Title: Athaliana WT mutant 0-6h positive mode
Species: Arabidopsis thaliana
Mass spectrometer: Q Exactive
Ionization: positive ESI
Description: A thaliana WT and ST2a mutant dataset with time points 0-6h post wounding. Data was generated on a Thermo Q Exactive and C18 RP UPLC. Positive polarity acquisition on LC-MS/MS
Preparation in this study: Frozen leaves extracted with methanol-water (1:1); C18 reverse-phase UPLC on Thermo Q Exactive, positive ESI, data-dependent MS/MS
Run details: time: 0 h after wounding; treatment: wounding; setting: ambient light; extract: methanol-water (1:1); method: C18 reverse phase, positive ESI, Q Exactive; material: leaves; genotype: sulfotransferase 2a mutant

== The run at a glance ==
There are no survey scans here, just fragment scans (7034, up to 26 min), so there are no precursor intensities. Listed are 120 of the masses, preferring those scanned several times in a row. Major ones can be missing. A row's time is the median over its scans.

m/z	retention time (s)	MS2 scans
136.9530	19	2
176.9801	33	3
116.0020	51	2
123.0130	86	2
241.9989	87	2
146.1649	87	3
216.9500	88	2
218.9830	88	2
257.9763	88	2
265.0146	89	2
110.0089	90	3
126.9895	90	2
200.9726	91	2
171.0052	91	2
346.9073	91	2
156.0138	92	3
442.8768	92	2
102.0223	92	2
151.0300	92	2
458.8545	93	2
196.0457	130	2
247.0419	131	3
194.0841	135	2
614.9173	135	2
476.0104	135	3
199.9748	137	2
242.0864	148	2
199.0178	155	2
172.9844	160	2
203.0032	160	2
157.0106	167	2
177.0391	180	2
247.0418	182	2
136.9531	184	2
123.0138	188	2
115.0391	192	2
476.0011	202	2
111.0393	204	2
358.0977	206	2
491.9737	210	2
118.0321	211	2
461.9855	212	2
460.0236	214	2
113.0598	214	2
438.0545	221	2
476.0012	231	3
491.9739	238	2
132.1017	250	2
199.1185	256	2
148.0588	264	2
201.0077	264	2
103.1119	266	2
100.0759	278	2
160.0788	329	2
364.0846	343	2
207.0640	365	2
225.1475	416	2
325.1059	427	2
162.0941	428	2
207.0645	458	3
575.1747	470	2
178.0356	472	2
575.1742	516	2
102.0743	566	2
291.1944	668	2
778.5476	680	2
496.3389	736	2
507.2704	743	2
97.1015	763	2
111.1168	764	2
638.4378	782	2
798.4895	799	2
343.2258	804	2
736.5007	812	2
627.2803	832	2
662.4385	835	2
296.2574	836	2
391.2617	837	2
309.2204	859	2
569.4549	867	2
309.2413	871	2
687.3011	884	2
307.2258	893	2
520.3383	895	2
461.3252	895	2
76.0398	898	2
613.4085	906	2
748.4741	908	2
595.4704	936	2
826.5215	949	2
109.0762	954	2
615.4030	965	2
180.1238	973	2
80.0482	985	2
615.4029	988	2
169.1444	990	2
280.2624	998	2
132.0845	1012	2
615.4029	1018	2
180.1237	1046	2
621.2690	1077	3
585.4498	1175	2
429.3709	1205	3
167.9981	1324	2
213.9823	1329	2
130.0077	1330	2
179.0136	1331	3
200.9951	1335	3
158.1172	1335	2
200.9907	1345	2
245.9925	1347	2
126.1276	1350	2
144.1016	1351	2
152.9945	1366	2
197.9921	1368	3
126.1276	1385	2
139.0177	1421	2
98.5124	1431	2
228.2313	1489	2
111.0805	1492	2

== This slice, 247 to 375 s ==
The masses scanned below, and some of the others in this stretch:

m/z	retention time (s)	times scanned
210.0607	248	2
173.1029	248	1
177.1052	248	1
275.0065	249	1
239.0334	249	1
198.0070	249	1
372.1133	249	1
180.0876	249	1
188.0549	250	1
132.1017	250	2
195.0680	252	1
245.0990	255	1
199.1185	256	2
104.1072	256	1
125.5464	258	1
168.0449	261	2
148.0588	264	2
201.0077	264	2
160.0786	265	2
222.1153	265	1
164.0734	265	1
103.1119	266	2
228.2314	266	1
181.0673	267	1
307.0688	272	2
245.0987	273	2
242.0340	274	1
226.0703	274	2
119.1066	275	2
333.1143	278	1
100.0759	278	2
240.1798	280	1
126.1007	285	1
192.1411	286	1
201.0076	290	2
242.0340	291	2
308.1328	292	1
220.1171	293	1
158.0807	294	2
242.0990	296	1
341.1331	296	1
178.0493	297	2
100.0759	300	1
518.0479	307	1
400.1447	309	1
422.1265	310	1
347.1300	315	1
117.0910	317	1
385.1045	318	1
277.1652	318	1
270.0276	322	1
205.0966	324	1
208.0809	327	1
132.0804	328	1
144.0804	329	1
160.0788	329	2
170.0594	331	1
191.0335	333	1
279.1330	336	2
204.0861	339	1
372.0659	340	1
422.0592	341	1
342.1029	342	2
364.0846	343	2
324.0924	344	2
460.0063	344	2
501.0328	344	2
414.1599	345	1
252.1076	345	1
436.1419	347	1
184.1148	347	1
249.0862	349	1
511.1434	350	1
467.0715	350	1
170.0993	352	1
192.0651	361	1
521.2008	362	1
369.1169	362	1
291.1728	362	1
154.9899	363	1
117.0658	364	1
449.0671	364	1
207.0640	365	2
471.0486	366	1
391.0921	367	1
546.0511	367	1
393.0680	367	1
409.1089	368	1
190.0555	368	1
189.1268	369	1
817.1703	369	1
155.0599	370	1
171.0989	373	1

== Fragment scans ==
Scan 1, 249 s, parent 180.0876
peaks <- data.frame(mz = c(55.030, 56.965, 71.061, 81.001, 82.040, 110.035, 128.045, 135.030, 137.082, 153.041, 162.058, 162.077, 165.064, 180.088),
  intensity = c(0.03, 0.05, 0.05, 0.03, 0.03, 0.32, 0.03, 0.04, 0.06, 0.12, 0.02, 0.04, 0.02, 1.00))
Ion C7H10N5O+, likely [M+H]+ of C7H9N5O; structure open. Confidence 1.00. Likely class: Imidazopyrimidines.
Candidates for C7H9N5O [M+H]+, with the chance of each:
  CN(C)c1nc2nc[nH]c2c(=O)[nH]1 (0.51)
  something else (0.49)
Peaks:
  55.030 C2H3N2+
  71.061 C3H7N2+
  82.040 C3H4N3+
  110.035 C4H4N3O+
  135.030 C5H3N4O+
  137.082 C6H9N4+
  162.077 C7H8N5+
  180.088 C7H10N5O+ precursor

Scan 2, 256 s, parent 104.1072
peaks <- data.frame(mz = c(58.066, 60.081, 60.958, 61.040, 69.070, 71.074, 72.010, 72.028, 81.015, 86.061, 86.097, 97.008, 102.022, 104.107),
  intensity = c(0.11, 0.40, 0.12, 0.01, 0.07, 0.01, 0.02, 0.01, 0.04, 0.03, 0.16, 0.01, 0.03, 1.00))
Tentative composition C5H14NO+. Confidence 0.88.
Peaks:
  58.066 C3H8N+
  60.081 C3H10N+
  69.070 C5H9+
  86.097 C5H12N+
  104.107 C5H14NO+ precursor

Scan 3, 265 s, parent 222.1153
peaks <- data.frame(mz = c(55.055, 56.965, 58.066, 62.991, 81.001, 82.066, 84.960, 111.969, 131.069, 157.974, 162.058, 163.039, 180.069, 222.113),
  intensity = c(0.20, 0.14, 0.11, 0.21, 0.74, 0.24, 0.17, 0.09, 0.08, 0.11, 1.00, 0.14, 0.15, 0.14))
Tentative composition C9H20NO3S+. Confidence 0.51.
Peaks:
  55.055 C4H7+
  58.066 C3H8N+
  62.991 CH3OS+
  81.001 CH5O2S+
  82.066 C5H8N+
  162.058 C6H12NO2S+
  180.069 C6H14NO3S+

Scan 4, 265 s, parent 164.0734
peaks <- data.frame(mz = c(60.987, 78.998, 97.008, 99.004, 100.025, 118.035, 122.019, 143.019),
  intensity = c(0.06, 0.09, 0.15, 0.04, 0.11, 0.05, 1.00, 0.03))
Tentative composition C6H14NO2S+. This ion alone may not settle the call. Much of the strong signal is not assigned to this ion.

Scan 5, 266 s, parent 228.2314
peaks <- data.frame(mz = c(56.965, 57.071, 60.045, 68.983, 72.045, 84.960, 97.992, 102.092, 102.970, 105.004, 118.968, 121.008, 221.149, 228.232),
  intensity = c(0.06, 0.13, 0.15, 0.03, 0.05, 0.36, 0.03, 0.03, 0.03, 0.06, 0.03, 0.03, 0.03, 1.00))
Ion C14H30NO+, likely [M+H]+ of C14H29NO; structure open.

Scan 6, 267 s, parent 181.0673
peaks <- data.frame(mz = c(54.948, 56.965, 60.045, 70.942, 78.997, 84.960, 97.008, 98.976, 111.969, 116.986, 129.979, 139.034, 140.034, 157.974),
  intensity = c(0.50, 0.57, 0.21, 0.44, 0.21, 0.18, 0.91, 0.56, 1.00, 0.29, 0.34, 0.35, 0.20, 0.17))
Unknown.

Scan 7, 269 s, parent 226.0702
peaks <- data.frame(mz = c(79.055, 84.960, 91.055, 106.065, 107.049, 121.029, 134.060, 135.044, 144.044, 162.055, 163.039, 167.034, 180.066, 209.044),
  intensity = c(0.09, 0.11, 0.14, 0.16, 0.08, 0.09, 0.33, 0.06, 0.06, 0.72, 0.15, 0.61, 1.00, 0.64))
Ion C10H12NO5+, likely [M+H]+ of C10H11NO5; structure open. Confidence 1.00. Likely class: Carboxylic acids and derivatives.
Candidates for C10H11NO5 [M+H]+, with the chance of each:
  3-carboxytyrosine, NC(Cc1ccc(O)c(C(=O)O)c1)C(=O)O (0.50)
  something else (0.50)
Peaks:
  79.055 C6H7+
  91.055 C7H7+
  106.065 C7H8N+
  107.049 C7H7O+
  121.029 C7H5O2+
  134.060 C8H8NO+
  135.044 C8H7O2+
  144.044 C9H6NO+
  162.055 C9H8NO2+
  163.039 C9H7O3+
  167.034 C8H7O4+
  180.066 C9H10NO3+
  209.044 C10H9O5+

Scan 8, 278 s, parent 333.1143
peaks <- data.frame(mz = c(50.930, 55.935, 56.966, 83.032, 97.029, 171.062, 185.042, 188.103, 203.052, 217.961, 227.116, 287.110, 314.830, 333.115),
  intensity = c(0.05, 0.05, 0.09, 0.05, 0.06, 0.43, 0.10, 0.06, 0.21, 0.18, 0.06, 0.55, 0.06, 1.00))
Ion C12H22NaO9+, likely [M+Na]+ of C12H22O9; structure open. Confidence 0.94.
Peaks:
  97.029 C5H5O2+
  171.062 C6H12NaO4+
  185.042 C6H10NaO5+
  203.052 C6H12NaO6+
  287.110 C11H20NaO7+
  333.115 C12H22NaO9+ precursor

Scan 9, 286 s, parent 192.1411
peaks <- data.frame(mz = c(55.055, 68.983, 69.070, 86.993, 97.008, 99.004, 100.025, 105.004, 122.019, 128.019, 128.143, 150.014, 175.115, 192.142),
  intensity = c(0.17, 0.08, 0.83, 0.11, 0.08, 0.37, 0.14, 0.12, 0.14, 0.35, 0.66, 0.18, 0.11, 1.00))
Ion C9H22NOS+, likely [M+H]+ of C9H21NOS; structure open. Confidence 0.92.
Candidates for C9H21NOS [M+H]+, with the chance of each:
  8-aminooctyl-methyl-oxidosulfanium, C[S+]([O-])CCCCCCCCN (0.56)
  something else (0.44)
Peaks:
  55.055 C4H7+
  69.070 C5H9+
  128.143 C8H18N+
  175.115 C9H19OS+
  192.142 C9H22NOS+ precursor

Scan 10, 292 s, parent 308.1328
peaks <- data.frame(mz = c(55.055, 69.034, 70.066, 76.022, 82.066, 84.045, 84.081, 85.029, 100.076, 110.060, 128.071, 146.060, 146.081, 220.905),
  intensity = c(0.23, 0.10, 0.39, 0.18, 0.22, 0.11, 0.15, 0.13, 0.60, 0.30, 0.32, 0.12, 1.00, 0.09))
Ion C12H22NO8+, likely [M+H]+ of C12H21NO8; structure open. Confidence 0.95.
Peaks:
  55.055 C4H7+
  69.034 C4H5O+
  70.066 C4H8N+
  82.066 C5H8N+
  84.045 C4H6NO+
  84.081 C5H10N+
  85.029 C4H5O2+
  100.076 C5H10NO+
  110.060 C6H8NO+
  128.071 C6H10NO2+
  146.060 C9H8NO+
  146.081 C6H12NO3+

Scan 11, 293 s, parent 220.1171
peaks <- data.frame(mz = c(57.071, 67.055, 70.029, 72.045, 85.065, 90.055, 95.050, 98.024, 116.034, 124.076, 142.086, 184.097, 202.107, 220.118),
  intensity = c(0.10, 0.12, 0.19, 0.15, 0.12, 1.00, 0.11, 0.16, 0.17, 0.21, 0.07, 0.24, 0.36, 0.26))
pantothenic acid, C9H17NO5, [M+H]+, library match (level 2). SMILES CC(C)(CO)C(O)C(=O)NCCC(=O)O. Belongs to Organic oxygen compounds > Organooxygen compounds.
Peaks:
  57.071 C4H9+
  67.055 C5H7+
  70.029 C3H4NO+
  72.045 C3H6NO+
  85.065 C5H9O+
  90.055 C3H8NO2+
  95.050 C6H7O+
  98.024 C4H4NO2+
  116.034 C4H6NO3+ from *C(=O)NCCC(=O)O
  124.076 C7H10NO+
  142.086 C7H12NO2+
  184.097 C9H14NO3+
  202.107 C9H16NO4+
  220.118 C9H18NO5+ precursor

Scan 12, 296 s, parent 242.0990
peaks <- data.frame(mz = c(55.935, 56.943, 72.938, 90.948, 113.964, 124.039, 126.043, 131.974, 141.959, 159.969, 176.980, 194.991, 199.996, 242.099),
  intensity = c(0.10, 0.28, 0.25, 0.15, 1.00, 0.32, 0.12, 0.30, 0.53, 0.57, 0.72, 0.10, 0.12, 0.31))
Comes out with scan 11, and together they fit one molecule, C9H17NO5, as [M+H]+ there and [M+Na]+ here. The ion is then C9H17NNaO5+.

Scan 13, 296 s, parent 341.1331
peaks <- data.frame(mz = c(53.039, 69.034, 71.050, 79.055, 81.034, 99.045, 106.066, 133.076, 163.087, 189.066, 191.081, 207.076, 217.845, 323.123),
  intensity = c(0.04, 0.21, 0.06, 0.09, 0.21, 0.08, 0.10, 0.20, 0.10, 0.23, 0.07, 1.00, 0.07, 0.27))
Ion C15H21N2O7+, likely [M+H]+ of C15H20N2O7; structure open. Confidence 0.94.
Peaks:
  53.039 C4H5+
  69.034 C4H5O+
  71.050 C4H7O+
  79.055 C6H7+
  81.034 C5H5O+
  99.045 C5H7O2+
  106.066 C7H8N+
  133.076 C8H9N2+
  163.087 C9H11N2O+
  189.066 C10H9N2O2+
  191.081 C10H11N2O2+
  207.076 C10H11N2O3+

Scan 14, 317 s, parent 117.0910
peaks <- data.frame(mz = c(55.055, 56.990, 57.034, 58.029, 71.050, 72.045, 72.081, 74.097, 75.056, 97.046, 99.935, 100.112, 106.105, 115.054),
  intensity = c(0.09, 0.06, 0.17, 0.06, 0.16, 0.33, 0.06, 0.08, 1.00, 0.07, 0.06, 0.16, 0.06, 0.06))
Mass differences fit C2H6O to 71.050. Low-mass fragments fit 75.056 C2H7N2O+, 72.081 C4H10N+, 72.045 C3H6NO+, 71.050 C4H7O+, 58.029 C2H4NO+, 57.034 C3H5O+, 55.055 C4H7+.

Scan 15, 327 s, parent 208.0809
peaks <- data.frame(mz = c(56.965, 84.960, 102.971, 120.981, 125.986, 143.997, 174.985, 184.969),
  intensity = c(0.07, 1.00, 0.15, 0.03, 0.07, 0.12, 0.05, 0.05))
Tentative composition C7H14NO6+. This ion alone may not settle the call. Much of the strong signal is not assigned to this ion.

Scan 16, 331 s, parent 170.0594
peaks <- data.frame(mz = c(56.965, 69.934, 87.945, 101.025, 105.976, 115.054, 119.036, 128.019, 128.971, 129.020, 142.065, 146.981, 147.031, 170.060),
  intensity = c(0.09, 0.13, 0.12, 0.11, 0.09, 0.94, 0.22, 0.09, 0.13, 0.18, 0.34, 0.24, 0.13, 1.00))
Ion formula C11H8NO+; adduct and structure open. Confidence 0.97.
Peaks:
  115.054 C9H7+
  142.065 C10H8N+
  170.060 C11H8NO+ precursor

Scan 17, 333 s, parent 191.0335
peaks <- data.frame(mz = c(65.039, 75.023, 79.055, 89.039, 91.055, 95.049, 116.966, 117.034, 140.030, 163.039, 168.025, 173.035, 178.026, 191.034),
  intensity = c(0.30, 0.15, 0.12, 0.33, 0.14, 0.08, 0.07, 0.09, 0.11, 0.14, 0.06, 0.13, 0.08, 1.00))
Ion formula C10H7O4+; adduct and structure open. Confidence 1.00.
Peaks:
  89.039 C7H5+
  91.055 C7H7+
  117.034 C8H5O+
  163.039 C9H7O3+
  178.026 C9H6O4+•
  191.034 C10H7O4+ precursor

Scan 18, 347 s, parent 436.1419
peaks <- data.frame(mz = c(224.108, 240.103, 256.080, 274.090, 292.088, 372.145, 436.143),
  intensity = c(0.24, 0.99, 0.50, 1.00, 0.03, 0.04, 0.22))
Ion C16H31NNaO7S2+, likely [M+Na]+ of C16H31NO7S2; structure open. This ion alone may not settle the call. Confidence 0.71.
Peaks:
  240.103 C10H19NNaO2S+
  256.080 C9H15NNaO6+
  274.090 C9H17NNaO7+
  436.143 C16H31NNaO7S2+ precursor

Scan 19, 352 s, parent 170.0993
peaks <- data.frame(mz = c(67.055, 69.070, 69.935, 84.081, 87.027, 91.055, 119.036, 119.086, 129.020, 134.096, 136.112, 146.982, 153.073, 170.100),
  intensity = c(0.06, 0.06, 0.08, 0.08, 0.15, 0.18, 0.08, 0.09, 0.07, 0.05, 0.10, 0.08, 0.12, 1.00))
Ion formula C9H16NS+; adduct and structure open. Possibly formed in the source. Confidence 1.00.
Peaks:
  67.055 C5H7+
  69.070 C5H9+
  84.081 C5H10N+
  87.027 C4H7S+
  91.055 C7H7+
  119.086 C9H11+
  134.096 C9H12N+
  136.112 C9H14N+
  153.073 C9H13S+
  170.100 C9H16NS+ precursor

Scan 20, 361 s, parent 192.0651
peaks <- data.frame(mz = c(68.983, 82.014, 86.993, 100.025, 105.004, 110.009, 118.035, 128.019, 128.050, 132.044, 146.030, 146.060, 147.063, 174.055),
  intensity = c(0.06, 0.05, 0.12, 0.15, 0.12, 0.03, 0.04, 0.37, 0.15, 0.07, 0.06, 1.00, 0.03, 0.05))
Ion C10H10NO3+, likely [M+H]+ of C10H9NO3; structure open. Confidence 0.96. Likely class: Indoles and derivatives.
Candidates for C10H9NO3 [M+H]+, with the chance of each:
  (2-oxo-2,3-dihydro-1H-indol-3-yl)acetic acid, O=C(O)CC1C(O)=Nc2ccccc21 (0.21)
  5-hydroxyindole-3-acetic acid, O=C(O)Cc1c[nH]c2ccc(O)cc12 (0.08)
  3-hydroxy-3-methyl-1H-quinoline-2,4-dione, CC1(O)C(=O)Nc2ccccc2C1=O (0.03)
  something else (0.68)
Peaks:
  128.050 C9H6N+
  132.044 C8H6NO+
  146.060 C9H8NO+
  174.055 C10H8NO2+

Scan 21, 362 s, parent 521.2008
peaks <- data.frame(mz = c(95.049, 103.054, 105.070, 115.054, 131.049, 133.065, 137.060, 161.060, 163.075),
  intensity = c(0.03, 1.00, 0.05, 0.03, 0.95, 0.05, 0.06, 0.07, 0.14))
Ion formula C26H33O11+; adduct and structure open. Confidence 1.00.
Peaks:
  103.054 C8H7+
  105.070 C8H9+
  131.049 C9H7O+
  133.065 C9H9O+
  137.060 C8H9O2+
  161.060 C10H9O2+
  163.075 C10H11O2+

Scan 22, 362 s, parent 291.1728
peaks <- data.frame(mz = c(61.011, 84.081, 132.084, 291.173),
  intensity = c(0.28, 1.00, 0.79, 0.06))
Ion C13H27N2O3S+, likely [M+H]+ of C13H26N2O3S; structure open. Confidence 0.98. Likely class: Carboxylic acids and derivatives.
Peaks:
  61.011 C2H5S+
  84.081 C5H10N+
  132.084 C6H14NS+
  291.173 C13H27N2O3S+ precursor

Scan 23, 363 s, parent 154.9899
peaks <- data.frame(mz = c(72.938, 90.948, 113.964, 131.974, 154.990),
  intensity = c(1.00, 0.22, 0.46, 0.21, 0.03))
Reads as inorganic or metal-containing ion. Confidence 0.80.

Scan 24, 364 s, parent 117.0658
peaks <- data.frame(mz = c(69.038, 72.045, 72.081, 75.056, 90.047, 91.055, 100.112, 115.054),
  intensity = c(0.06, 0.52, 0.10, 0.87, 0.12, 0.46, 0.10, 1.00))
Ion C4H9N2O2+, likely [M+H]+ of C4H8N2O2; structure open.

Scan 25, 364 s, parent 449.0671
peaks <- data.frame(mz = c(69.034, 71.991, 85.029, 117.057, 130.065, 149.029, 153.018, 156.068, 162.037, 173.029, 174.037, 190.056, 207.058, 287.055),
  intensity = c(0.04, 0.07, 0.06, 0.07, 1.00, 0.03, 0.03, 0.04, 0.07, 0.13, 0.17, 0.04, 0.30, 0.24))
[M+H]+ of Indolylmethyl glucosinolate (C16H20N2O9S2); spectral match. O1C(CO)C(O)C(O)C(O)C1SC(Cc1c[nH]c2ccccc12)=NOS(=O)(=O)O. Belongs to Organooxygen compounds.
Peaks:
  69.034 C4H5O+
  71.991 C2H2NS+
  85.029 C4H5O2+
  130.065 C9H8N+ indolylmethyl (quinolinium)
  162.037 C9H8NS+
  174.037 C10H8NS+
  207.058 C10H11N2OS+

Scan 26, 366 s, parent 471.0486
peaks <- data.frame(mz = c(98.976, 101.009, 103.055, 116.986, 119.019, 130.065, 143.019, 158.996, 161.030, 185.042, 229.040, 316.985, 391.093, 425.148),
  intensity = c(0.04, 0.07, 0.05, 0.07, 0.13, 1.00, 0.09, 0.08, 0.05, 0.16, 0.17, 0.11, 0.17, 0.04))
Comes out with scan 25, and together they fit one molecule, C16H20N2O9S2, as [M+H]+ there and [M+Na]+ here. [M+Na]+ of C16H20N2O9S2; probably Indolylmethyl glucosinolate, O=S(=O)(O)ON=C(Cc1c[nH]c2ccccc12)SC1OC(CO)C(O)C(O)C1O or a near isomer. Confidence 0.88.
Candidates for C16H20N2O9S2 [M+Na]+, with the chance of each:
  Indolylmethyl glucosinolate, O=S(=O)(O)ON=C(Cc1c[nH]c2ccccc12)SC1OC(CO)C(O)C(O)C1O (0.15)
  O=S(=O)(O)ON=C(Cc1cc2ccccc2[nH]1)SC1OC(CO)C(O)C(O)C1O (0.05)
  something else (0.80)
Peaks:
  103.055 C8H7+
  130.065 C9H8N+
  158.996 C2H7O6S+

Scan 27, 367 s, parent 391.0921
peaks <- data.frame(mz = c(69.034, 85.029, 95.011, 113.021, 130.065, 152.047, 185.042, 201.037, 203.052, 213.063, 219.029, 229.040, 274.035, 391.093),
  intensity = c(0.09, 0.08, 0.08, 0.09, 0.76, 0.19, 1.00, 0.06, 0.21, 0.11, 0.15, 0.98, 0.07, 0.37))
Tentatively 3-Indolylmethyldesulfoglucosinolate, OCC1OC(SC(Cc2c[nH]c3ccccc23)=NO)C(O)C(O)C1O (C16H20N2O6S, [M+Na]+). Confidence 0.53.
Candidates for C16H20N2O6S [M+Na]+, with the chance of each:
  3-Indolylmethyldesulfoglucosinolate, OCC1OC(SC(Cc2c[nH]c3ccccc23)=NO)C(O)C(O)C1O (0.53)
  OCC1OC(ON=C(S)Cc2c[nH]c3ccccc23)C(O)C(O)C1O (in silico) (0.03)
  something else (0.44)
Peaks:
  69.034 C4H5O+
  85.029 C4H5O2+
  95.011 C3H4NaO2+
  113.021 C3H6NaO3+
  130.065 C9H8N+
  152.047 C9H7NNa+
  213.063 C10H10N2NaO2+
  229.040 C10H10N2NaOS+
  391.093 C16H20N2NaO6S+ precursor

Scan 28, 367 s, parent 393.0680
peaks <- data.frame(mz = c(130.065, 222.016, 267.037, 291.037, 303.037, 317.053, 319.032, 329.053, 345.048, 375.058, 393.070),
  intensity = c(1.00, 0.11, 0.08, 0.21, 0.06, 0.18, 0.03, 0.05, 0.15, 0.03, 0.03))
Candidate ion formulas, none certain: C16H17N4O4S2+ 0.76. If right, neutral C16H16N4O4S2, [M+H]+. Assuming C16H17N4O4S2+: fragments: 345.048 C15H13N4O2S2+, 329.053 C15H13N4OS2+, 317.053 C14H13N4OS2+, 303.037 C13H11N4OS2+, 291.037 C12H11N4OS2+, 267.037 C10H11N4OS2+, 222.016 C9H8N3S2+, 130.065 C9H8N+.

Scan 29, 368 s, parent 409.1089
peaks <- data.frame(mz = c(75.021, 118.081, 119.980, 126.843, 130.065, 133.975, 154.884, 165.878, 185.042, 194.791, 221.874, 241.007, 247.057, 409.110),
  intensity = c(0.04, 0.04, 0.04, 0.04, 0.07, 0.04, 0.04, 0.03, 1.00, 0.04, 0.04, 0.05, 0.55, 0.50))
[M+Na]+ of C17H22O10; a weak lead is Sinapoylhexoside, COc1cc(C=CC(=O)OC2OC(CO)C(O)C(O)C2O)cc(OC)c1O or something close to it. A better scan would help confirm this. Confidence 0.60.
Candidates for C17H22O10 [M+Na]+, with the chance of each:
  Sinapoylhexoside, COc1cc(C=CC(=O)OC2OC(CO)C(O)C(O)C2O)cc(OC)c1O (0.11)
  Sinapic acid O-glucoside, COc1cc(C=CC(=O)O)cc(OC)c1OC1OC(CO)C(O)C(O)C1O (0.06)
  something else (0.83)
Peaks:
  185.042 C6H10NaO5+
  247.057 C11H12NaO5+
  409.110 C17H22NaO10+ precursor

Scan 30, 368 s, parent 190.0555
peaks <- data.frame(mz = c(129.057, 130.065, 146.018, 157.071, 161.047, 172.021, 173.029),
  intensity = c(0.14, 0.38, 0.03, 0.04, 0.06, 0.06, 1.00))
Mass differences fit NH3 to 173.029. Low-mass fragments fit 130.065 C9H8N+.

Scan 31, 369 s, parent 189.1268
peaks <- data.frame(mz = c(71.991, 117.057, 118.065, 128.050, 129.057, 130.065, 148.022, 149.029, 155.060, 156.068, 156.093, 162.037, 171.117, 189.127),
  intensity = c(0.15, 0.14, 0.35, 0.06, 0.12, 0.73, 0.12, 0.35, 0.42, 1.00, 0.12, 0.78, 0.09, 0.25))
Tentative composition C13H17O+. This ion alone may not settle the call. Much of the strong signal is not assigned to this ion.

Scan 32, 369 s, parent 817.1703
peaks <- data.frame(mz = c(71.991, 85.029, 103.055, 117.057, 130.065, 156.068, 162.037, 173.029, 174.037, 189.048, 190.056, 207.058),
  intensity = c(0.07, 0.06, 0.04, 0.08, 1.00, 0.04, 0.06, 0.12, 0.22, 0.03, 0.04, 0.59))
Low-mass fragments fit 130.065 C9H8N+, 85.029 C4H5O2+.

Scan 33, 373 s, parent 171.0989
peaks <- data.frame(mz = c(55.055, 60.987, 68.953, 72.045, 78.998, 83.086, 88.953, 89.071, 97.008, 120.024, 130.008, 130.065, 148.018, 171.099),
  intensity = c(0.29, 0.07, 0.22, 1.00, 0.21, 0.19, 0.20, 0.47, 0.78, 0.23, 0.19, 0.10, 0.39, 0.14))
Tentative composition C7H16NaO3+. This ion alone may not settle the call. Much of the strong signal is not assigned to this ion.

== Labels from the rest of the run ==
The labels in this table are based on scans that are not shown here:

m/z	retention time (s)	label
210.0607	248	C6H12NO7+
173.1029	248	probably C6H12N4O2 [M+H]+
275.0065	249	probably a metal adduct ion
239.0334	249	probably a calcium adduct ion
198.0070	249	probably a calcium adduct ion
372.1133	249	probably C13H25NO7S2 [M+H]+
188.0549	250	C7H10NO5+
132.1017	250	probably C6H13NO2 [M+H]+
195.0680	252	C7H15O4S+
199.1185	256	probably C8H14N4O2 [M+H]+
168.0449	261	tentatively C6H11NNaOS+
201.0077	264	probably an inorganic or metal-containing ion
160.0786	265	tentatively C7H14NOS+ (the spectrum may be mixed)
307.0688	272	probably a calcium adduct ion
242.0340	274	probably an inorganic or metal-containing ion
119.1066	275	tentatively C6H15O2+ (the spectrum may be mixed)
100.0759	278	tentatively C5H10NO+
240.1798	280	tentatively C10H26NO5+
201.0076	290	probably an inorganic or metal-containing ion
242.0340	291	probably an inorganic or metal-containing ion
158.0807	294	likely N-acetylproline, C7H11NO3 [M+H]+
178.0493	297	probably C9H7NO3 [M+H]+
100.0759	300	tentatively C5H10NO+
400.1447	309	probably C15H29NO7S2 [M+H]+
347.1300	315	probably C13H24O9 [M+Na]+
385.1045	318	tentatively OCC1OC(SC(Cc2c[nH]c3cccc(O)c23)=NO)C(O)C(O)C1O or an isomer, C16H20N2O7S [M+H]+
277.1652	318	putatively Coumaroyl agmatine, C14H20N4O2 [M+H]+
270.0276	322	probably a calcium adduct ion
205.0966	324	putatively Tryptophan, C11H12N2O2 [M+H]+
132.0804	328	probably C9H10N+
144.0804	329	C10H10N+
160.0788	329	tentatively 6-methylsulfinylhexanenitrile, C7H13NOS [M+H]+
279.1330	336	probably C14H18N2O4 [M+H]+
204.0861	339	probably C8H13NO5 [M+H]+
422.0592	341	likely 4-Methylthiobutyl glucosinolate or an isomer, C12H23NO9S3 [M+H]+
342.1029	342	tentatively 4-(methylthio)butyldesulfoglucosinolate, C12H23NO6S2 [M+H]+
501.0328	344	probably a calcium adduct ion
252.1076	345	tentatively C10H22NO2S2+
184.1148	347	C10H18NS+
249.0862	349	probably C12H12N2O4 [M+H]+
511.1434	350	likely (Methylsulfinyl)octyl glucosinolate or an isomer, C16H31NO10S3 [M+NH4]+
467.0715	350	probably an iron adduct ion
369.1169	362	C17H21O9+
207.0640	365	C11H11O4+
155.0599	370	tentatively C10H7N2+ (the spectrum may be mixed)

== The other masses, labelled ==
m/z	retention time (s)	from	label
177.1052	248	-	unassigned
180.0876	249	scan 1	probably C7H9N5O [M+H]+
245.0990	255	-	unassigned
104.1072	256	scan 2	tentatively C5H14NO+
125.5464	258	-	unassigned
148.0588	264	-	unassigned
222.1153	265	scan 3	tentatively C9H20NO3S+
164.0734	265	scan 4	tentatively C6H14NO2S+ (the spectrum may be mixed)
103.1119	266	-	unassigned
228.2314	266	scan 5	probably C14H29NO [M+H]+
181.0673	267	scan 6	unassigned
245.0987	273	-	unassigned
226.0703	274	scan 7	probably C10H11NO5 [M+H]+
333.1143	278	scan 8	probably C12H22O9 [M+Na]+
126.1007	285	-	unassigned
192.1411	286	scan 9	probably C9H21NOS [M+H]+
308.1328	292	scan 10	probably C12H21NO8 [M+H]+
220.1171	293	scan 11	putatively pantothenic acid, C9H17NO5 [M+H]+
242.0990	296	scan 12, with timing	probably [M+Na]+ of the molecule that gives 220.1171 (putatively pantothenic acid)
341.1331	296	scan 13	probably C15H20N2O7 [M+H]+
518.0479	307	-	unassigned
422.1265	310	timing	probably [M+Na]+ of the molecule that gives 400.1447 (C15H29NO7S2)
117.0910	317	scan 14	unassigned
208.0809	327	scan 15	tentatively C7H14NO6+ (the spectrum may be mixed)
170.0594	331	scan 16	C11H8NO+
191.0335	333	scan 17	C10H7O4+
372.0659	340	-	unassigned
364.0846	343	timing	probably [M+Na]+ of the molecule that gives 342.1029 (tentatively 4-(methylthio)butyldesulfoglucosinolate)
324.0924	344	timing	probably [M+H-H2O]+ of the molecule that gives 342.1029 (tentatively 4-(methylthio)butyldesulfoglucosinolate)
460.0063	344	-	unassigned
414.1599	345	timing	probably [M+H]+ of the molecule that gives 436.1419 (C16H31NO7S2)
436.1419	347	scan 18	probably C16H31NO7S2 [M+Na]+
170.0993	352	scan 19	C9H16NS+
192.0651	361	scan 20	probably C10H9NO3 [M+H]+
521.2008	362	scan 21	C26H33O11+
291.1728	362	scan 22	probably C13H26N2O3S [M+H]+
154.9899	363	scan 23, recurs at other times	probably an inorganic or metal-containing ion (perhaps background, or a peak's tail)
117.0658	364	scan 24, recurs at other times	probably C4H8N2O2 [M+H]+ (perhaps background, or a peak's tail)
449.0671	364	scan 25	putatively Indolylmethyl glucosinolate, C16H20N2O9S2 [M+H]+
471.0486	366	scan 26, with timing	probably [M+Na]+ of the molecule that gives 449.0671 (putatively Indolylmethyl glucosinolate)
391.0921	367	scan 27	tentatively 3-Indolylmethyldesulfoglucosinolate, C16H20N2O6S [M+Na]+
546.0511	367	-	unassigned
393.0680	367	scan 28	unassigned
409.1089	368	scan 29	tentatively Sinapoylhexoside or an isomer, C17H22O10 [M+Na]+
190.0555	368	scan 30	unassigned
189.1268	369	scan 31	tentatively C13H17O+ (the spectrum may be mixed)
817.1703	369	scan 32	unassigned
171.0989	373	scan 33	tentatively C7H16NaO3+ (the spectrum may be mixed)

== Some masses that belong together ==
- At 293 s, 2 masses probably come from one molecule, putatively pantothenic acid (C9H17NO5): 220.1171 [M+H]+ and 242.0990 [M+Na]+.
- At 309 s, 2 masses probably come from one molecule, C15H29NO7S2: 400.1447 [M+H]+ and 422.1265 [M+Na]+.
- At 342 s, 3 masses probably come from one molecule, tentatively 4-(methylthio)butyldesulfoglucosinolate (C12H23NO6S2): 342.1029 [M+H]+, 364.0846 [M+Na]+ and 324.0924 [M+H-H2O]+.
- At 347 s, 2 masses probably come from one molecule, C16H31NO7S2: 436.1419 [M+Na]+ and 414.1599 [M+H]+.
- At 364 s, 2 masses probably come from one molecule, putatively Indolylmethyl glucosinolate (C16H20N2O9S2): 449.0671 [M+H]+ and 471.0486 [M+Na]+.